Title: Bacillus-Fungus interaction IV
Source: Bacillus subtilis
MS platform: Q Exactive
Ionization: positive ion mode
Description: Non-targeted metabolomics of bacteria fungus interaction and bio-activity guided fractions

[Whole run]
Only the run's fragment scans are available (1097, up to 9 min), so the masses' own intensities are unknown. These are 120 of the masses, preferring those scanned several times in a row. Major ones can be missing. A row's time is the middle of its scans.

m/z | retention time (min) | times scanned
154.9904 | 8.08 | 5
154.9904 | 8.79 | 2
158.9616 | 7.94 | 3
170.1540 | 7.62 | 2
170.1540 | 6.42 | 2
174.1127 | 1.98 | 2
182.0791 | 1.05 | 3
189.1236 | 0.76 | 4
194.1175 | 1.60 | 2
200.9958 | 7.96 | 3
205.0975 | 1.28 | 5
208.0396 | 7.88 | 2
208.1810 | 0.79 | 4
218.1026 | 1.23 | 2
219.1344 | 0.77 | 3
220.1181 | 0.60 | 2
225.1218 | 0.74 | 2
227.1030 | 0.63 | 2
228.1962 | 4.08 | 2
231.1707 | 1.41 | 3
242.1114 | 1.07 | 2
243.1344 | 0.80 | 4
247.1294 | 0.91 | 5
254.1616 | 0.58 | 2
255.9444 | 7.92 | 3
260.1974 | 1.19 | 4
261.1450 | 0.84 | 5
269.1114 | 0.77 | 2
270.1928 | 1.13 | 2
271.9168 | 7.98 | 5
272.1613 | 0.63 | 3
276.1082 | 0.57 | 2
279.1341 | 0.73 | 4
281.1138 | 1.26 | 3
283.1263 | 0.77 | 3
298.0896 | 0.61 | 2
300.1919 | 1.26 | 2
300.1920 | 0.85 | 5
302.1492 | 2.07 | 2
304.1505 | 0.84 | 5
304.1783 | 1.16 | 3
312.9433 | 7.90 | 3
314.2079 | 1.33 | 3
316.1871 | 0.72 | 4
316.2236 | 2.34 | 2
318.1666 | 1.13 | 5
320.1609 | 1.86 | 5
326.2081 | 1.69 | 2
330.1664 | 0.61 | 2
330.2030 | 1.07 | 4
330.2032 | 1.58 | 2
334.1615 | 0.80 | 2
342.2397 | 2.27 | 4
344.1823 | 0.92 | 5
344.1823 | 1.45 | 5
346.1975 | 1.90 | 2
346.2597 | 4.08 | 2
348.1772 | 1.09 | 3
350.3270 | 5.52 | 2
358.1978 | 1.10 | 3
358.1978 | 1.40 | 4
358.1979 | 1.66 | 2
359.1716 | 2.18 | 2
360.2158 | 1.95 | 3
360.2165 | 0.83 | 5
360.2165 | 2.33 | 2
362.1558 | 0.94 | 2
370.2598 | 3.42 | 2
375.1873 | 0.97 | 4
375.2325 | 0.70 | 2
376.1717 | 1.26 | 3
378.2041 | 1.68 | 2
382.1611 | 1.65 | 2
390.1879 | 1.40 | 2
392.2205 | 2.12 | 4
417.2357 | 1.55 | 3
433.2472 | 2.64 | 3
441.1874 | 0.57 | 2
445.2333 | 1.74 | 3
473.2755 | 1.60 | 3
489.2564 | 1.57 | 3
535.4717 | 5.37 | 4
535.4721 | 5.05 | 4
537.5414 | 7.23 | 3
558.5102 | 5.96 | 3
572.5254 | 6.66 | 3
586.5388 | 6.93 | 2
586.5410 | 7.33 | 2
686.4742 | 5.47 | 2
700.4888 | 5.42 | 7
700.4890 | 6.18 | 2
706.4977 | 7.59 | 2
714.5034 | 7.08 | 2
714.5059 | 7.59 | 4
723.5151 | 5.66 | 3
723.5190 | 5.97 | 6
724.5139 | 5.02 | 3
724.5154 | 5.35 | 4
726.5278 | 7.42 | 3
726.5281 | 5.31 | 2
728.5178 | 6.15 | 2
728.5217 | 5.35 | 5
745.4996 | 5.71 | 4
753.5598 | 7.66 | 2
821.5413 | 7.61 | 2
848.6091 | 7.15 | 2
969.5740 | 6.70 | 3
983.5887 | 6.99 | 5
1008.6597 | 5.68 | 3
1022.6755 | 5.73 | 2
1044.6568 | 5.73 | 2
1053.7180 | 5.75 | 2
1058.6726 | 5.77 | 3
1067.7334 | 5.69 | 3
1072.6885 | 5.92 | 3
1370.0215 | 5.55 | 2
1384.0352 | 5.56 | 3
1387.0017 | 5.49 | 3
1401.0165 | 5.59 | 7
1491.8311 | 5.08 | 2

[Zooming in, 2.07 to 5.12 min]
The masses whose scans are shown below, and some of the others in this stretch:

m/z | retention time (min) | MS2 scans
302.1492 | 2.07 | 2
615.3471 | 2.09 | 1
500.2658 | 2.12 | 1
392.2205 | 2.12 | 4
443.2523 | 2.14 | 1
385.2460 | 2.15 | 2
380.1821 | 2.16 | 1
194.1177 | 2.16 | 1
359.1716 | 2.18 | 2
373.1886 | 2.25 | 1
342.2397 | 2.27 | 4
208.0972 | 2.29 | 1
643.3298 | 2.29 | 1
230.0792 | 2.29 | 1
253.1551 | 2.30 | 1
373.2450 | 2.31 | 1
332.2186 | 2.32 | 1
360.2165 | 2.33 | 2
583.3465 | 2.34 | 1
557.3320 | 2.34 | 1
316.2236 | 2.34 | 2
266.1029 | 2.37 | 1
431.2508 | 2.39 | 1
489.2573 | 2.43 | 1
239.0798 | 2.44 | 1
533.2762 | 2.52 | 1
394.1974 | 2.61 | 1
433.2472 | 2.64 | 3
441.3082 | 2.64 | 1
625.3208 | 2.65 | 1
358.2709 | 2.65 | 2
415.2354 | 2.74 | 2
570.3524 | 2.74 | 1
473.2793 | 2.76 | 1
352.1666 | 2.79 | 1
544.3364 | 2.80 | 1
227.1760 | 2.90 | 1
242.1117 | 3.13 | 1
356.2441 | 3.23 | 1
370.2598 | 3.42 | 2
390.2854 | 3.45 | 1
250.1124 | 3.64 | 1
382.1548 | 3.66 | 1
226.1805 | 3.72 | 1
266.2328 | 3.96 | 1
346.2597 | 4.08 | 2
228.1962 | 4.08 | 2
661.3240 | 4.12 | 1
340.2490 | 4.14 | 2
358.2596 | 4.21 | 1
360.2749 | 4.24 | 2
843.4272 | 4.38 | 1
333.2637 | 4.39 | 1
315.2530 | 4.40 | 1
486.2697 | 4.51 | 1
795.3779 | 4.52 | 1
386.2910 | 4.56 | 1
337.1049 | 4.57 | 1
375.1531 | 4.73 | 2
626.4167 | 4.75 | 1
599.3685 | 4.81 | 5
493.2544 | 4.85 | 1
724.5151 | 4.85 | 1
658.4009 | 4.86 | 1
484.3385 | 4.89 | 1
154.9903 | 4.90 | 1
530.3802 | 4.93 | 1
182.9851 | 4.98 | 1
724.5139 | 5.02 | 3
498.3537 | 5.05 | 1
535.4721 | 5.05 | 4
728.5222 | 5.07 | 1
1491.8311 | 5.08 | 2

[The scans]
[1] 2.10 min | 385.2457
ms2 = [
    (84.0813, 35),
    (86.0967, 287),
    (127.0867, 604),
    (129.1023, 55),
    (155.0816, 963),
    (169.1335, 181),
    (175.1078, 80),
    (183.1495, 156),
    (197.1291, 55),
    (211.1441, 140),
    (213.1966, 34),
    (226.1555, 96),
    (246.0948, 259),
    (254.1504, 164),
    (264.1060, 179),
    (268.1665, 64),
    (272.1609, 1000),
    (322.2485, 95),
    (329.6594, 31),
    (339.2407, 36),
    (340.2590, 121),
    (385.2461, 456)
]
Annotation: Fragment formulas: 272.1609 C12H22N3O4+, 155.0816 C7H11N2O2+, 127.0867 C6H11N2O+, 86.0967 C5H12N+. C18H33N4O5+; most likely C18H32N4O5 as [M+H]+. No structure assigned. Confidence 0.74. Class: Polypeptides.

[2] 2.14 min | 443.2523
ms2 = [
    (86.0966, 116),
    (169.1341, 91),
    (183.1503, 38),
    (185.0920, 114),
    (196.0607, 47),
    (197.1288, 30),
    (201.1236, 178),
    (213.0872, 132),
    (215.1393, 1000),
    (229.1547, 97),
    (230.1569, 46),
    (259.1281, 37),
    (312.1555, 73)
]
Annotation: Assigned ions: 215.1393 C10H19N2O3+, 213.0872 C9H13N2O4+, 201.1236 C9H17N2O3+. C20H35N4O7+; most likely C20H34N4O7 as [M+H]+. No structure assigned. Confidence 0.86.

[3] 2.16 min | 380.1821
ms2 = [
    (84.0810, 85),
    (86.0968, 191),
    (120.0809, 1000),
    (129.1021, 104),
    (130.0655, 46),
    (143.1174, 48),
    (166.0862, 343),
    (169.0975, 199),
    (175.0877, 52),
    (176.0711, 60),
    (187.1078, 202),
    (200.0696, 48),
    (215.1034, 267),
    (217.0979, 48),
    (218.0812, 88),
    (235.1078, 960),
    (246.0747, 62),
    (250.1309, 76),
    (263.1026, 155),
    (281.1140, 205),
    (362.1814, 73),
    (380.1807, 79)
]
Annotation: C18H26N3O6+; most likely C18H25N3O6 as [M+H]+. No structure assigned. Confidence 0.96.

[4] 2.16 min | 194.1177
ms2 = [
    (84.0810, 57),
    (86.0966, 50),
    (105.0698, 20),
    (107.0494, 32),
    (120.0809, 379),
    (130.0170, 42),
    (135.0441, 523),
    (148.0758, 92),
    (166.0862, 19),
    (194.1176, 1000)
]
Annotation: Precursor loses C2H6O to 148.0758, C3H9N to 135.0441. Assigned product ions: 148.0758 C9H10NO+, 135.0441 C8H7O2+, 120.0809 C8H10N+, 84.0810 C5H10N+. C11H16NO2+; most likely C11H15NO2 as [M+H]+. No structure assigned. Confidence 0.82.

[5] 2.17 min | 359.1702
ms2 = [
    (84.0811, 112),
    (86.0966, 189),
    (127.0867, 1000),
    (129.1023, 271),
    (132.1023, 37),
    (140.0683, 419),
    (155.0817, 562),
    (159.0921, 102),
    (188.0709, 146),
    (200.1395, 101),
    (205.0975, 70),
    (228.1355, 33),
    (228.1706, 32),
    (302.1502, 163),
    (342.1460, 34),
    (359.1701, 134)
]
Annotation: Fragments: 155.0817 C7H11N2O2+, 129.1023 C6H13N2O+, 127.0867 C6H11N2O+, 86.0966 C5H12N+. [M+H]+ of C18H22N4O4; probably NCC(=O)N1CCCC1C(=O)NC(Cc1c[nH]c2ccccc12)C(=O)O or a near isomer. Confidence 0.74. Class: Carboxylic acids and derivatives.

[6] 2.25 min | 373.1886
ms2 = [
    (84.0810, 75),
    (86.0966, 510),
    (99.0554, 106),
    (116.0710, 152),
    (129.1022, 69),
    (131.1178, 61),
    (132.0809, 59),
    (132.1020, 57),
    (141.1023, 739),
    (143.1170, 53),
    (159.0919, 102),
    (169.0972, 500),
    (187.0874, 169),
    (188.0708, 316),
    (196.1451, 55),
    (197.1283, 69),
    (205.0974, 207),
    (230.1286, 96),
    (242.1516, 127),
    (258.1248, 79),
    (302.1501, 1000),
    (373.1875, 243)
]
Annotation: Assigned product ions: 302.1501 C16H20N3O3+, 169.0972 C8H13N2O2+, 141.1023 C7H13N2O+, 86.0966 C5H12N+. [M+H]+ of C19H24N4O4; probably CC(N)C(=O)N1CCCC1C(=O)NC(Cc1c[nH]c2ccccc12)C(=O)O or a near isomer. Confidence 0.73.

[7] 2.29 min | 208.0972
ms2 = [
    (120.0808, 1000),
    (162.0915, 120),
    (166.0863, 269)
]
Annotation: Fragment formulas: 166.0863 C9H12NO2+, 120.0808 C8H10N+. Level 2: N-acetylphenylalanine | C11H13NO3 | [M+H]+ | CC(=O)NC(Cc1ccccc1)C(=O)O Isomers are not excluded.

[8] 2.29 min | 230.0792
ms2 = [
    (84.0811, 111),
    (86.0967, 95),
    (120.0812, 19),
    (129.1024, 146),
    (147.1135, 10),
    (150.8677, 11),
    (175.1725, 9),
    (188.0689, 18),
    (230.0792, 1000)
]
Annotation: Elutes with scan 7, and the two masses fit one molecule, C11H13NO3, as [M+H]+ there and [M+Na]+ here. So this ion is probably C11H13NNaO3+.

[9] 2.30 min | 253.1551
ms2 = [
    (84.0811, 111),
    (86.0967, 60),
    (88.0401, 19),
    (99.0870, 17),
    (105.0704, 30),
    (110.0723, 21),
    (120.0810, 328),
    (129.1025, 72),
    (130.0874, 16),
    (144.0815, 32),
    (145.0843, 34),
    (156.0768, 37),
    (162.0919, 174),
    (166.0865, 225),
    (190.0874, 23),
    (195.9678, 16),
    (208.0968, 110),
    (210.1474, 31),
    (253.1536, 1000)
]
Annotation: Precursor loses C2H7N to 208.0968, C3H9NO2 to 162.0919. [M+NH4]+ of C13H17NO3; best candidate, uncertain: Phe-C4:0, CCCC(=O)NC(Cc1ccccc1)C(=O)O. Confidence 0.61.
Chance of each structure for C13H17NO3 [M+NH4]+:
- Phe-C4:0, CCCC(=O)NC(Cc1ccccc1)C(=O)O (0.61)
- not listed (0.39)

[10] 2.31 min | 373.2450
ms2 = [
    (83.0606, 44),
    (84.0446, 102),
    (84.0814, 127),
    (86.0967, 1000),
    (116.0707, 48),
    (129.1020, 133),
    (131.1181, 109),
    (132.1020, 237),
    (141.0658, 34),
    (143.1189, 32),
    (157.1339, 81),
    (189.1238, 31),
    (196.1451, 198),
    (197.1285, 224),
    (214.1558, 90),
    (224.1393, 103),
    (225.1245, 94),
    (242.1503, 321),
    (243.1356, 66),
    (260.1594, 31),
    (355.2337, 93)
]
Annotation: Fragments: 242.1503 C11H20N3O3+, 197.1285 C10H17N2O2+, 196.1451 C10H18N3O+, 132.1020 C6H14NO2+, 129.1020 C6H13N2O+, 86.0967 C5H12N+. Tentatively Gln-Leu-Ile, CCC(C)C(NC(=O)C(CC(C)C)NC(=O)C(N)CCC(N)=O)C(=O)O or a related isomer (C17H32N4O5, [M+H]+). Confidence 0.51. Class: Carboxylic acids and derivatives.

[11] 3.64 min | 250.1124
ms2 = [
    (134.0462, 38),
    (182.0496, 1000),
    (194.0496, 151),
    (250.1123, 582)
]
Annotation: Precursor loses C4H8 to 194.0496, C5H8 to 182.0496. Fragments: 194.0496 C7H8N5S+, 182.0496 C6H8N5S+. [M+H]+ of C11H15N5S; best candidate, uncertain: N-(3-methylbut-2-enyl)-2-methylsulfanyl-7H-purin-6-amine, CSc1nc(NCC=C(C)C)c2[nH]cnc2n1. Confidence 0.61.
Chance of each structure for C11H15N5S [M+H]+:
- N-(3-methylbut-2-enyl)-2-methylsulfanyl-7H-purin-6-amine, CSc1nc(NCC=C(C)C)c2[nH]cnc2n1 (0.61)
- not listed (0.39)

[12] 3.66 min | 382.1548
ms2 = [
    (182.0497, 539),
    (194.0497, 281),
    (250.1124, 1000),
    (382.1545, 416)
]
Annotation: Precursor loses C5H8O4 to 250.1124. Fragment formulas: 250.1124 C11H16N5S+, 194.0497 C7H8N5S+, 182.0497 C6H8N5S+. Likely CSc1nc(NCC=C(C)C)c2ncn(C3OC(CO)C(O)C3O)c2n1 (C16H23N5O4S, [M+H]+). Confidence 0.77. Class: Purine nucleosides.
Chance of each structure for C16H23N5O4S [M+H]+:
- CSc1nc(NCC=C(C)C)c2ncn(C3OC(CO)C(O)C3O)c2n1 (0.77)
- not listed (0.23)

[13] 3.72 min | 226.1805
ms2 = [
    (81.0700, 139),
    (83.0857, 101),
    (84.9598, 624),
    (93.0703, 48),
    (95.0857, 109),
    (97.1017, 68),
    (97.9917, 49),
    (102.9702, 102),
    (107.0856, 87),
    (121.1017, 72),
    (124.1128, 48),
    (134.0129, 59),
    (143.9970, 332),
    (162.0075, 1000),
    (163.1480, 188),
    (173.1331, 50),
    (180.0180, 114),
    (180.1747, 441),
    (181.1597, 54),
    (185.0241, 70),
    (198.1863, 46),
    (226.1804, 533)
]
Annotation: Precursor loses CH2O2 to 180.1747. Assigned ions: 180.1747 C12H22N+, 163.1480 C12H19+, 81.0700 C6H9+. Best ion formula, uncertain: C13H24NO2+. Some main peaks are unassigned, so the spectrum may be mixed.

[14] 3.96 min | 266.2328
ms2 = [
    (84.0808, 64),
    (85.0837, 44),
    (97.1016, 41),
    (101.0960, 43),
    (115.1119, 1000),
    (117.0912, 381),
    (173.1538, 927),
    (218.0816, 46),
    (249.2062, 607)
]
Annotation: Precursor loses NH3 to 249.2062. Fragment formulas: 249.2062 C13H29O4+, 173.1538 C10H21O2+, 115.1119 C7H15O+. Likely Tri(propylene glycol) butyl ether, CCCCOCC(C)OCC(C)OCC(C)O (C13H28O4, [M+NH4]+). Confidence 0.71.
Chance of each structure for C13H28O4 [M+NH4]+:
- Tri(propylene glycol) butyl ether, CCCCOCC(C)OCC(C)OCC(C)O (0.71)
- 3-[3-(3-butoxypropoxy)propoxy]propan-1-ol, CCCCOCCCOCCCOCCCO (0.08)
- not listed (0.21)

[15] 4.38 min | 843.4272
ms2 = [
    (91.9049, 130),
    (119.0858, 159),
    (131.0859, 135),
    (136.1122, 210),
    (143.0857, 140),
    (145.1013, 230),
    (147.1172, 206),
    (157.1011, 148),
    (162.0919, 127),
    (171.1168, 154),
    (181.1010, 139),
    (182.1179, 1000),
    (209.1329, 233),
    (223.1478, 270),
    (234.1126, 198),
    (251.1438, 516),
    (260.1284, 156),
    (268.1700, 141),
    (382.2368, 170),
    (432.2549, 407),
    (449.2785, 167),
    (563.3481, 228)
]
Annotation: Assigned ions: 432.2549 C28H34NO3+, 251.1438 C18H19O+, 223.1478 C17H19+, 209.1329 C16H17+, 182.1179 C10H16NO2+, 145.1013 C11H13+. Best ion formula, uncertain: C44H63N2O14+. Confidence 0.67.

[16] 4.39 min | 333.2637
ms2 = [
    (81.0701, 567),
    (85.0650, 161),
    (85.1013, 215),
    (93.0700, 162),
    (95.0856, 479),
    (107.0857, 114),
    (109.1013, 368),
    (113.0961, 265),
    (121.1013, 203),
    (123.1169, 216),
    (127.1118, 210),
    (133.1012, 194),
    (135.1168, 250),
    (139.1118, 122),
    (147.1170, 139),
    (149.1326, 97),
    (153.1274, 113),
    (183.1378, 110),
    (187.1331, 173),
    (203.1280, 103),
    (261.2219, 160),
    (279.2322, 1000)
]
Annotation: Precursor loses 3 H2O to 279.2322. Assigned product ions: 279.2322 C18H31O2+, 95.0856 C7H11+, 81.0701 C6H9+. C18H37O5+; most likely C18H36O5 as [M+H]+. No structure assigned. Confidence 1.00.
Chance of each structure for C18H36O5 [M+H]+:
- 9,11,12-trihydroxyoctadecanoic acid, CCCCCCC(O)C(O)CC(O)CCCCCCCC(=O)O (0.09)
- 10,11,12-trihydroxyoctadecanoic acid, CCCCCCC(O)C(O)C(O)CCCCCCCCC(=O)O (0.06)
- 9,10,12-trihydroxyoctadecanoic acid, CCCCCCC(O)CC(O)C(O)CCCCCCCC(=O)O (0.05)
- not listed (0.80)

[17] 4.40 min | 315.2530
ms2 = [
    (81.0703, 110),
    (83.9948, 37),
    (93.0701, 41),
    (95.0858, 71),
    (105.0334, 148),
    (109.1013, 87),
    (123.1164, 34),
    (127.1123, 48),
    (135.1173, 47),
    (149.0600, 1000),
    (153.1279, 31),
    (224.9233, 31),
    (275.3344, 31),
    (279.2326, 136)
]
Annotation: Precursor loses 2 H2O to 279.2326. Assigned product ions: 279.2326 C18H31O2+, 105.0334 C7H5O+. The ion is C18H35O4+.

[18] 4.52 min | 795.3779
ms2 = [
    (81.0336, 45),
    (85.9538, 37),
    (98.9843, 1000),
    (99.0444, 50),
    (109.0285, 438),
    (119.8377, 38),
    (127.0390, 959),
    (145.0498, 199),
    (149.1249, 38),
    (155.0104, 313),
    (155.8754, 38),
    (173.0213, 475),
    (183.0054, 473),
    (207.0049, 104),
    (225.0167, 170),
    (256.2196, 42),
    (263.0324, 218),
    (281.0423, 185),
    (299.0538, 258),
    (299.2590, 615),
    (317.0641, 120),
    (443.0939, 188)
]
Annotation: Assigned product ions: 299.2590 C18H35O3+, 127.0390 C6H7O3+, 98.9843 H4O4P+. Best ion formula, uncertain: C33H64O19P+. Confidence 0.54.

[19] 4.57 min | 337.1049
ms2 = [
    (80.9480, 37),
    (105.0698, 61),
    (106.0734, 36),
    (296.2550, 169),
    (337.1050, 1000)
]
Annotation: The ion is C18H18NaO5+. This scan alone may not settle the call.

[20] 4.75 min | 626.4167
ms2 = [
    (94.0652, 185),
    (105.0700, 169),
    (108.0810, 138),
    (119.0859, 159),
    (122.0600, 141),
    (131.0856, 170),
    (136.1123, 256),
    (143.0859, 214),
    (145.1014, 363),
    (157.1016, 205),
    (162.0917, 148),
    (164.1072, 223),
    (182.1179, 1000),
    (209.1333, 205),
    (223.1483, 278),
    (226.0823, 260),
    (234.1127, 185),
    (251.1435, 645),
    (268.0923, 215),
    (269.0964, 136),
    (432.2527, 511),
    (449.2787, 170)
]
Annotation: Fragment formulas: 251.1435 C18H19O+, 182.1179 C10H16NO2+, 145.1014 C11H13+. Best ion formula, uncertain: C36H56N3O6+. Confidence 0.81.

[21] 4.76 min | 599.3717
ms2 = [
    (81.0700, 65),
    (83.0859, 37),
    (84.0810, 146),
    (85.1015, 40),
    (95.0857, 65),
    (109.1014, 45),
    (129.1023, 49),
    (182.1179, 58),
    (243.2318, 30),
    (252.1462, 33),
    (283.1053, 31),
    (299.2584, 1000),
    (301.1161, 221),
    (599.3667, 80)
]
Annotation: Low-mass fragments fit 95.0857 C7H11+, 84.0810 C5H10N+, 81.0700 C6H9+. Ranked ion formulas (unconfirmed): C34H51N2O7+, score 0.35. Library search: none.

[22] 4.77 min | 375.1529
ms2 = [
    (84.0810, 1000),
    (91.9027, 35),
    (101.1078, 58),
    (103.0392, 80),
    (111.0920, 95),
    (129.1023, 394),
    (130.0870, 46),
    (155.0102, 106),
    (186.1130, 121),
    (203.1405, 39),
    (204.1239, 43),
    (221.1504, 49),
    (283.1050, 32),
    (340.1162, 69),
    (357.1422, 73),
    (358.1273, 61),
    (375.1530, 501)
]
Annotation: Ranked ion formulas (unconfirmed): C17H24N2NaO6+, score 0.62. The first would be C17H24N2O6 as [M+Na]+. If C17H24N2NaO6+: assigned product ions: 129.1023 C6H13N2O+, 84.0810 C5H10N+. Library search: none.

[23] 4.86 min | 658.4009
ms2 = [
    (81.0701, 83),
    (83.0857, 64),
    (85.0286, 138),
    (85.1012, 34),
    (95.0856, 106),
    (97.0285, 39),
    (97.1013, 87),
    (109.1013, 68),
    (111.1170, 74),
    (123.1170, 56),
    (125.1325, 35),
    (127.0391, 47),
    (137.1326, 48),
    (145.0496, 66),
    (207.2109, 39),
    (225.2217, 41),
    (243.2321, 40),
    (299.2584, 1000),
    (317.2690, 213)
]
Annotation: Fragment formulas: 317.2690 C18H37O4+, 299.2584 C18H35O3+, 97.1013 C7H13+, 95.0856 C7H11+, 85.0286 C4H5O2+, 81.0701 C6H9+. Best ion formula, uncertain: C30H60NO14+.

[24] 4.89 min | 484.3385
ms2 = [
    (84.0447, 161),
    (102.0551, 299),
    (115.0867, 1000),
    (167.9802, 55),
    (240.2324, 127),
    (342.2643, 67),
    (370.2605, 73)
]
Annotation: Fragment formulas: 370.2605 C20H36NO5+, 342.2643 C19H36NO4+, 240.2324 C15H30NO+, 115.0867 C5H11N2O+, 102.0551 C4H8NO2+, 84.0447 C4H6NO+. C25H46N3O6+; most likely C25H45N3O6 as [M+H]+. No structure assigned. Confidence 0.73.

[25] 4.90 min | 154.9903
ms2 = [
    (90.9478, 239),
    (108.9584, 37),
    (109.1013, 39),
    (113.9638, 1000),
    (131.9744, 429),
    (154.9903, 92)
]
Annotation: Probably not a sample metabolite as such: iron adduct ion, FeC4H7N2O+. Confidence 0.92.

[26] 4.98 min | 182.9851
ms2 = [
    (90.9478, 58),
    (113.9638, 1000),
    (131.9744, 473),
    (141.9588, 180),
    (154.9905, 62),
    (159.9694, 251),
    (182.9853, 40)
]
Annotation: Reads as inorganic or metal-containing ion. Confidence 0.80.

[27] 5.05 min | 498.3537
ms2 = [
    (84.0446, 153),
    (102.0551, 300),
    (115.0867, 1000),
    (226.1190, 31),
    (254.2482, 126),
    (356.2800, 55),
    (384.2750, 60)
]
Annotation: Fragments: 115.0867 C5H11N2O+, 102.0551 C4H8NO2+. C26H48N3O6+; most likely C26H47N3O6 as [M+H]+. No structure assigned. Confidence 0.80.

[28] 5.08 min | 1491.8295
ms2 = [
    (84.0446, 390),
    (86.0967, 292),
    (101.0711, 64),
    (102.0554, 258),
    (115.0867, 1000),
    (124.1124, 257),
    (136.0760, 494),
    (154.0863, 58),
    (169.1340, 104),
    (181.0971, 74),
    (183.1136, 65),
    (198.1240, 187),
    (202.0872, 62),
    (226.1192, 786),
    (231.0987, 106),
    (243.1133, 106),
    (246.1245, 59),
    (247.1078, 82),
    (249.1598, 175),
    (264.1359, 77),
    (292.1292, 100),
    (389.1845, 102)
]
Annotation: Assigned product ions: 226.1192 C10H16N3O3+, 136.0760 C8H10NO+, 115.0867 C5H11N2O+, 84.0446 C4H6NO+. C74H115N12O20+; most likely C74H114N12O20 as [M+H]+. No structure assigned. Confidence 0.95. Class: Peptidomimetics.

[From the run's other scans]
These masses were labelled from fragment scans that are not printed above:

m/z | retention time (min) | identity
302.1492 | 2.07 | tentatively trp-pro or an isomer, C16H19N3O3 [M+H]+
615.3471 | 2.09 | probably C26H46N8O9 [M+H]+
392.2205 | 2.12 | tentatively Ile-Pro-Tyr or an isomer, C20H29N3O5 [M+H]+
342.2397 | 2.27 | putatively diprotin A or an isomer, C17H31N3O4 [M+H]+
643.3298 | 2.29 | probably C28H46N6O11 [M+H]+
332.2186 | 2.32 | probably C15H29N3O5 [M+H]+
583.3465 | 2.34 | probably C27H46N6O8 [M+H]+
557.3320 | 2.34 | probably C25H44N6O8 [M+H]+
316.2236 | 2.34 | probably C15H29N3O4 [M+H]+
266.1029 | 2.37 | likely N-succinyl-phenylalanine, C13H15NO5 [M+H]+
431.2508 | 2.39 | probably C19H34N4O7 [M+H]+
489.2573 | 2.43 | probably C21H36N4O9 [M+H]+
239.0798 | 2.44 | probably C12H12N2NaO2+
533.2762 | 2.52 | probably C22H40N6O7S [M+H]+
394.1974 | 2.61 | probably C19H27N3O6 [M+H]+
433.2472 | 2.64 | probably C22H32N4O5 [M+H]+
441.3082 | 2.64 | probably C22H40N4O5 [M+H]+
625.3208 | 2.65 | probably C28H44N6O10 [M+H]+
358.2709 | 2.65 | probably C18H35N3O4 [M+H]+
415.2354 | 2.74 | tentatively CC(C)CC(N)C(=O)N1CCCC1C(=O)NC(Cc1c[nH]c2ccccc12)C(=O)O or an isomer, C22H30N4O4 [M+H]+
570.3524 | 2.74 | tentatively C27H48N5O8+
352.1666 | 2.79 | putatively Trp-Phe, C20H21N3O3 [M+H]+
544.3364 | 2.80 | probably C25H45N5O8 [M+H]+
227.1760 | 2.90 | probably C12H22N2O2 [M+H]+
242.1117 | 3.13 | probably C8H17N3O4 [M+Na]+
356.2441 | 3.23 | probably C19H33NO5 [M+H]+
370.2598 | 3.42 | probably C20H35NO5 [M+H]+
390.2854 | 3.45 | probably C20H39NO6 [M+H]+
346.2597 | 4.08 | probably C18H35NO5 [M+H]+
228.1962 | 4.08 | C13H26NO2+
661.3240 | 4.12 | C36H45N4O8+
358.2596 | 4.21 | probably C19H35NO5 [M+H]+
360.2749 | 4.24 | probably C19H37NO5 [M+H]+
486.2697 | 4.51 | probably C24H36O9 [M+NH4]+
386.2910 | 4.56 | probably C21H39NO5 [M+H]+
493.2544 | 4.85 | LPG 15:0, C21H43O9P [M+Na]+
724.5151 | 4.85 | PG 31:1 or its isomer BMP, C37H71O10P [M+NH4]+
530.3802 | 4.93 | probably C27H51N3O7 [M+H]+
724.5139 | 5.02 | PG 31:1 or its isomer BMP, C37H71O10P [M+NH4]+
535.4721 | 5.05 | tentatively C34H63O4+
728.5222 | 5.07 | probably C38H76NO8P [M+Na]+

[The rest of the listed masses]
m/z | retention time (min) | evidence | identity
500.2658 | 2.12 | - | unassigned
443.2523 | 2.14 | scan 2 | probably C20H34N4O7 [M+H]+
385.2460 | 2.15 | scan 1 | probably C18H32N4O5 [M+H]+
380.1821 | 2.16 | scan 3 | probably C18H25N3O6 [M+H]+
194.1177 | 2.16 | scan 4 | probably C11H15NO2 [M+H]+
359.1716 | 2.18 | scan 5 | likely NCC(=O)N1CCCC1C(=O)NC(Cc1c[nH]c2ccccc12)C(=O)O or an isomer, C18H22N4O4 [M+H]+
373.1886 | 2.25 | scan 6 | likely CC(N)C(=O)N1CCCC1C(=O)NC(Cc1c[nH]c2ccccc12)C(=O)O or an isomer, C19H24N4O4 [M+H]+
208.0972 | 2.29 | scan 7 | putatively N-acetylphenylalanine, C11H13NO3 [M+H]+
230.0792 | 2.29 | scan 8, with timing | probably [M+Na]+ of the molecule that gives 208.0972 (putatively N-acetylphenylalanine)
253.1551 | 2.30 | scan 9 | tentatively Phe-C4:0, C13H17NO3 [M+NH4]+
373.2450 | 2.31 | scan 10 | tentatively Gln-Leu-Ile or an isomer, C17H32N4O5 [M+H]+
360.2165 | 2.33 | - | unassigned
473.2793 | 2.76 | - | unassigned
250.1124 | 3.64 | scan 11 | tentatively N-(3-methylbut-2-enyl)-2-methylsulfanyl-7H-purin-6-amine, C11H15N5S [M+H]+
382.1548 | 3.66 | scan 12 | likely CSc1nc(NCC=C(C)C)c2ncn(C3OC(CO)C(O)C3O)c2n1, C16H23N5O4S [M+H]+
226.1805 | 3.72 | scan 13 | tentatively C13H24NO2+ (the spectrum may be mixed)
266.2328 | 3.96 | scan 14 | likely Tri(propylene glycol) butyl ether, C13H28O4 [M+NH4]+, usually a lab contaminant
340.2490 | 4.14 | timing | probably [M+H-H2O]+ of the molecule that gives 358.2596 (C19H35NO5)
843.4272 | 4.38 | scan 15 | tentatively C44H63N2O14+
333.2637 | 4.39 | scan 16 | probably C18H36O5 [M+H]+
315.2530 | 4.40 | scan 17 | probably C18H35O4+
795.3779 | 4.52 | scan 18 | tentatively C33H64O19P+
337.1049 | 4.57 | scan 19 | probably C18H18NaO5+
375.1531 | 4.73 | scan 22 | unassigned
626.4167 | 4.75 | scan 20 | tentatively C36H56N3O6+
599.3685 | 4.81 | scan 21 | unassigned
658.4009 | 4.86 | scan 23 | tentatively C30H60NO14+
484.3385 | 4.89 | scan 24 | probably C25H45N3O6 [M+H]+
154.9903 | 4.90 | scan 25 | probably an iron adduct ion
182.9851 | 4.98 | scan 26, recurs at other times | probably an inorganic or metal-containing ion (perhaps background, or a peak's tail)
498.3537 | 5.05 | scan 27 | probably C26H47N3O6 [M+H]+
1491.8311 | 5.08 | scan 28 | probably C74H114N12O20 [M+H]+

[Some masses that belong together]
- At 2.29 min, 2 masses probably come from one molecule, putatively N-acetylphenylalanine (C11H13NO3): 208.0972 [M+H]+ and 230.0792 [M+Na]+.
- At 4.21 min, 2 masses probably come from one molecule, C19H35NO5: 358.2596 [M+H]+ and 340.2490 [M+H-H2O]+.